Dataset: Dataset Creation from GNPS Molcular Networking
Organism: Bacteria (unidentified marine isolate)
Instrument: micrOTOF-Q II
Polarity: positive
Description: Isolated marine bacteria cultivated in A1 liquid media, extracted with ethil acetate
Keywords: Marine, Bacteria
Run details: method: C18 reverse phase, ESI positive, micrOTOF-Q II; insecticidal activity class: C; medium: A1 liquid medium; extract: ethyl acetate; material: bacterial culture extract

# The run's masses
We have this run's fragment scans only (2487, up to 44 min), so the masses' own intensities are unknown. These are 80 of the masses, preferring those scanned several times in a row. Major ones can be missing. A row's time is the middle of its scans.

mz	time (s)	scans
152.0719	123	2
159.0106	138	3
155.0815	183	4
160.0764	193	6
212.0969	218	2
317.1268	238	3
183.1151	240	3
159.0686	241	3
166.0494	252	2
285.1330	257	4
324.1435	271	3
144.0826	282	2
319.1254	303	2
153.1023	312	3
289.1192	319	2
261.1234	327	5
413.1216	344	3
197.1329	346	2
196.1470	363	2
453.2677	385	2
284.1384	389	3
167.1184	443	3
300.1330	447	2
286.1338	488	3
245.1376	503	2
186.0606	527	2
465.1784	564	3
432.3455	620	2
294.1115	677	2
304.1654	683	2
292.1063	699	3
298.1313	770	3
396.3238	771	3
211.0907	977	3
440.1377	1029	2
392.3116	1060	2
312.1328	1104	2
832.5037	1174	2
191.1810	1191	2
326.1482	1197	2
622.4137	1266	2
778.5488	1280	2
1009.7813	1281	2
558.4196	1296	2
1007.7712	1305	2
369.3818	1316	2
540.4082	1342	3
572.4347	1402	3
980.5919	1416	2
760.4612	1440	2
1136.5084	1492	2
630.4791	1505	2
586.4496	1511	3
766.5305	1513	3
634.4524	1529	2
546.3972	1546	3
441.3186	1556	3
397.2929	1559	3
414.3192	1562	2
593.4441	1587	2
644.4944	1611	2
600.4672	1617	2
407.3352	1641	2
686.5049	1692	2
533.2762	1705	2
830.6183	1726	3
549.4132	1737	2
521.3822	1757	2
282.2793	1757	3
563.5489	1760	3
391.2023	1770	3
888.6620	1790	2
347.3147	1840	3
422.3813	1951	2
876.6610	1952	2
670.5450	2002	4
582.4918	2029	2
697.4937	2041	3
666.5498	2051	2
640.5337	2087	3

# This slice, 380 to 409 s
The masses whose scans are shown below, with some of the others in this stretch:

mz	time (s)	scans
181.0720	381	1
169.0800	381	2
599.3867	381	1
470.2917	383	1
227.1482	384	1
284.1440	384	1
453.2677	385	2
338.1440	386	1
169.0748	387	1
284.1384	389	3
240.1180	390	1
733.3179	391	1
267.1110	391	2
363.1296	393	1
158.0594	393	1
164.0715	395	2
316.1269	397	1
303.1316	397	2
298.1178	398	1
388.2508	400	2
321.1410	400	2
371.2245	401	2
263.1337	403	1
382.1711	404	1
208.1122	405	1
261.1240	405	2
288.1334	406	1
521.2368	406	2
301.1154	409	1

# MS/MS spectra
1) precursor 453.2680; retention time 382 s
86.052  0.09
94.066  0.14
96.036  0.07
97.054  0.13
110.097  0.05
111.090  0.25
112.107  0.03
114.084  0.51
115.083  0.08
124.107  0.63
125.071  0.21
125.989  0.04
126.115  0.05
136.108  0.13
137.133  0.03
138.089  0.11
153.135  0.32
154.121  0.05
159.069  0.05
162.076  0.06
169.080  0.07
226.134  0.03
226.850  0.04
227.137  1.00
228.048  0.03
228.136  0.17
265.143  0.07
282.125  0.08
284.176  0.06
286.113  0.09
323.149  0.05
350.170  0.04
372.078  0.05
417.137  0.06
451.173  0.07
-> Possibly a dimer of the ion at 227.137. Small ions: 110.097 C7H12N+, 94.066 C6H8N+.

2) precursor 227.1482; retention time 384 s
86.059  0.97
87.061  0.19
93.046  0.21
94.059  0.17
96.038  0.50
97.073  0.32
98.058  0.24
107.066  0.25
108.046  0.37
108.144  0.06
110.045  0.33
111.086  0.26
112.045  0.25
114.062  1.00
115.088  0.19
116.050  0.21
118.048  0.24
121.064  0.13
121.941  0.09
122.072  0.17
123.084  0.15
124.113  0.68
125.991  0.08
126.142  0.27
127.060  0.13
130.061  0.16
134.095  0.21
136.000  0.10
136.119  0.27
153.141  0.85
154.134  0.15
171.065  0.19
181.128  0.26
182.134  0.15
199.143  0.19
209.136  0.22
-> Losses from the precursor: H2O to 209.136. Small ions: 115.088 C5H11N2O+, 86.059 C4H8NO+.

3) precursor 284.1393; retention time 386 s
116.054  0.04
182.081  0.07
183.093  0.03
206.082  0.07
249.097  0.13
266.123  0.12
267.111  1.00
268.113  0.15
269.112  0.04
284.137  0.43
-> Likely metal adduct ion.

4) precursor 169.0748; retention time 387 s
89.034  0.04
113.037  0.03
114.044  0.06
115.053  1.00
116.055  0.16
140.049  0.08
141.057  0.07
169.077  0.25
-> Tentatively Norharman, c1ccc2c(c1)[nH]c1cnccc12 (C11H8N2, [M+H]+). Likely class: Indoles and derivatives.
Candidates for C11H8N2 [M+H]+, with the chance of each:
  Norharman, c1ccc2c(c1)[nH]c1cnccc12, p=59%
  5-Carboline, c1ccc2c(c1)[nH]c1ccncc12, p=5%
  not listed, p=36%
Assigned peaks:
  m/z 115.053 C9H7+
  m/z 140.049 C10H6N+
  m/z 169.077 C11H9N2+ (precursor)

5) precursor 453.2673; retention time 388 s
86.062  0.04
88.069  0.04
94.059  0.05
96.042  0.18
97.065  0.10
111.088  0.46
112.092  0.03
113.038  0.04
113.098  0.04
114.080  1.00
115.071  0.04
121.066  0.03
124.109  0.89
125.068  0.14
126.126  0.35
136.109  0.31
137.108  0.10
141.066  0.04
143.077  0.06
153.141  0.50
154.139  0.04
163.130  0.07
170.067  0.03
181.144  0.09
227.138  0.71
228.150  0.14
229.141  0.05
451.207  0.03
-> Possibly a dimer of the ion at 227.138. Small ions: 163.130 C8H19O3+, 137.108 C8H13N2+, 126.126 C8H16N+.

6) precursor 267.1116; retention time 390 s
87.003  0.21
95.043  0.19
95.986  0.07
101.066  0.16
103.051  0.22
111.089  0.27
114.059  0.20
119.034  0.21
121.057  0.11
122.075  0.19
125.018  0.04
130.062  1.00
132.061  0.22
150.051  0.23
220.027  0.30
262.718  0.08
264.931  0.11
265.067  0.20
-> Tentative composition C16H15N2O2+. Another ion of the same compound would help confirm this. Some main peaks are unassigned, so the spectrum may be mixed.

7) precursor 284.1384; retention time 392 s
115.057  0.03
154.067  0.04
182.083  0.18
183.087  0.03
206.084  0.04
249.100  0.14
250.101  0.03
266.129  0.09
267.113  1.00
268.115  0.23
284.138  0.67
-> C16H18N3O2+; most likely C16H17N3O2 as [M+H]+. No structure assigned. Likely class: Harmala alkaloids.
Candidates for C16H17N3O2 [M+H]+, with the chance of each:
  NC(=O)C(CCO)Cc1nccc2c1[nH]c1ccccc12 (in silico), p=16%
  not listed, p=84%
Assigned peaks:
  m/z 249.100 C16H13N2O+
  m/z 266.129 C16H16N3O+
  m/z 267.113 C16H15N2O2+
  m/z 284.138 C16H18N3O2+ (precursor)

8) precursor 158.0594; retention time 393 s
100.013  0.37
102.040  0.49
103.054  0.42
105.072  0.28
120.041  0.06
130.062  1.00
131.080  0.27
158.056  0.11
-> Tentative composition C10H8NO+.

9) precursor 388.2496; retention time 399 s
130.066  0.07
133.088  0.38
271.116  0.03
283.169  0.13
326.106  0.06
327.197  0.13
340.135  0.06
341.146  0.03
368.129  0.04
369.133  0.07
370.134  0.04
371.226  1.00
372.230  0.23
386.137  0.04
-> Ion formula C16H38NO9+; adduct and structure open. Likely class: Organooxygen compounds. This scan alone may not settle the call.
Assigned peaks:
  m/z 327.197 C14H31O8+
  m/z 371.226 C16H35O9+

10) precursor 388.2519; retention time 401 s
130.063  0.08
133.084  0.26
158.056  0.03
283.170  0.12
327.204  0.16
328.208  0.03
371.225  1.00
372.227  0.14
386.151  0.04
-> Likely Octaethylene glycol, OCCOCCOCCOCCOCCOCCOCCOCCO (C16H34O9, [M+NH4]+). Likely class: Organooxygen compounds.
Candidates for C16H34O9 [M+NH4]+, with the chance of each:
  Octaethylene glycol, OCCOCCOCCOCCOCCOCCOCCOCCO, p=86%
  not listed, p=14%
Assigned peaks:
  m/z 133.084 C6H13O3+ from *CCOCCOCCO
  m/z 327.204 C14H31O8+ from *OCCOCCOCCOCCOCCOCCOCCO
  m/z 371.225 C16H35O9+

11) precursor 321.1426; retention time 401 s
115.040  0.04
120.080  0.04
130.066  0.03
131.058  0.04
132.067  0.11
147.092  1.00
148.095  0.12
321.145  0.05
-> Tentative formulas, best first: C16H21N2O5+ 0.11.

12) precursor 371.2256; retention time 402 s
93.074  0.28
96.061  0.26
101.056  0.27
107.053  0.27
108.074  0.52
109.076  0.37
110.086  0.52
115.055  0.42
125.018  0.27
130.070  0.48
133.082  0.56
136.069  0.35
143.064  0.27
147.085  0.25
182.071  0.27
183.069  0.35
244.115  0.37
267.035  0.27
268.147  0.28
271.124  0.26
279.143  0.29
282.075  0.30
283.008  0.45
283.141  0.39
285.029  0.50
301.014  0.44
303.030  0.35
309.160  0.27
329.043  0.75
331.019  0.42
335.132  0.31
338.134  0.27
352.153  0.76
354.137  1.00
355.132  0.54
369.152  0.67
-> Comes out with scan 10, and together they fit one molecule, C16H34O9, as [M+NH4]+ there and [M+H]+ here. The ion is then C16H35O9+.

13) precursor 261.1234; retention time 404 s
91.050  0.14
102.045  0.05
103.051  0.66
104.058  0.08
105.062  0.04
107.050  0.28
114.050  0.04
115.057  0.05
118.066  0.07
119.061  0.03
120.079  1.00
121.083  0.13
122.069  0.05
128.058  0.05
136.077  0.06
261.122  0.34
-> Ion formula C14H17N2O3+; adduct and structure open. Likely class: Carboxylic acids and derivatives.
Assigned peaks:
  m/z 91.050 C2H7N2O2+
  m/z 103.051 C3H7N2O2+
  m/z 107.050 C7H7O+
  m/z 118.066 C8H8N+
  m/z 120.079 C8H10N+
  m/z 136.077 C8H10NO+
  m/z 261.122 C14H17N2O3+ (precursor)

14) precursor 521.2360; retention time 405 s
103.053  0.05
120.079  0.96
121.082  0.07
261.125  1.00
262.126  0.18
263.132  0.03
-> Ion formula C28H33N4O6+; adduct and structure open. Likely class: Carboxylic acids and derivatives.
Assigned peaks:
  m/z 103.053 C8H7+
  m/z 120.079 C8H10N+

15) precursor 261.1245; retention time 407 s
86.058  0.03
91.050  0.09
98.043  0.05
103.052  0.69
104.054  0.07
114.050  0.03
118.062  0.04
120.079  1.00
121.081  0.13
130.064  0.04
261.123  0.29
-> C14H17N2O3+; most likely C14H16N2O3 as [M+H]+. No structure assigned.
Assigned peaks:
  m/z 91.050 C2H7N2O2+
  m/z 120.079 C8H10N+
  m/z 130.064 C9H8N+
  m/z 261.123 C14H17N2O3+ (precursor)

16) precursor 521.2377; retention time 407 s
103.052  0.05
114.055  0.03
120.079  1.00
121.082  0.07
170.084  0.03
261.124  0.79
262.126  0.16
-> Elutes with scan 15, and the two masses fit one molecule, C14H16N2O3, as [M+H]+ there and [2M+H]+ here. So this ion is probably C28H33N4O6+.
Assigned peaks:
  m/z 103.052 C8H7+
  m/z 120.079 C8H10N+

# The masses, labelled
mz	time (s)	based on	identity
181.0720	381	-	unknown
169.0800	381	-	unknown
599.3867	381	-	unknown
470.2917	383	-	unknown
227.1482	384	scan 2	unknown
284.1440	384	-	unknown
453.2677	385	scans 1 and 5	unknown
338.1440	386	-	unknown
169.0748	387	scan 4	tentatively Norharman, C11H8N2 [M+H]+
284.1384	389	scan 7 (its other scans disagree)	probably C16H17N3O2 [M+H]+
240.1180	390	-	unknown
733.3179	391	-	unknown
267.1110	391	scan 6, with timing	probably [M+H-NH3]+ of the molecule that gives 284.1384 (C16H17N3O2)
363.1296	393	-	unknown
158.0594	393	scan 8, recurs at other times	tentatively C10H8NO+ (perhaps background, or a peak's tail)
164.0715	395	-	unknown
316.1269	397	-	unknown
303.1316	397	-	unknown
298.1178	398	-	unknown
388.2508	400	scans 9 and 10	likely Octaethylene glycol, C16H34O9 [M+NH4]+, usually a lab contaminant
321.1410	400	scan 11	unknown
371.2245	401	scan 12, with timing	probably [M+H]+ of the molecule that gives 388.2508 (likely Octaethylene glycol), usually a lab contaminant
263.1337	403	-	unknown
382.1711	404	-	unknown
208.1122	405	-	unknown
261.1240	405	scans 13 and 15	probably C14H16N2O3 [M+H]+
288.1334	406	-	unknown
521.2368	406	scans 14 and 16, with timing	probably [2M+H]+ of the molecule that gives 261.1240 (C14H16N2O3)
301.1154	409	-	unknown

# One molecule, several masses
- At 389 s, 2 masses probably come from one molecule, C16H17N3O2: 284.1384 [M+H]+ and 267.1110 [M+H-NH3]+.
- At 400 s, 2 masses probably come from one molecule, likely Octaethylene glycol (C16H34O9), usually a lab contaminant: 388.2508 [M+NH4]+ and 371.2245 [M+H]+.
- At 405 s, 2 masses probably come from one molecule, C14H16N2O3: 261.1240 [M+H]+ and 521.2368 [2M+H]+.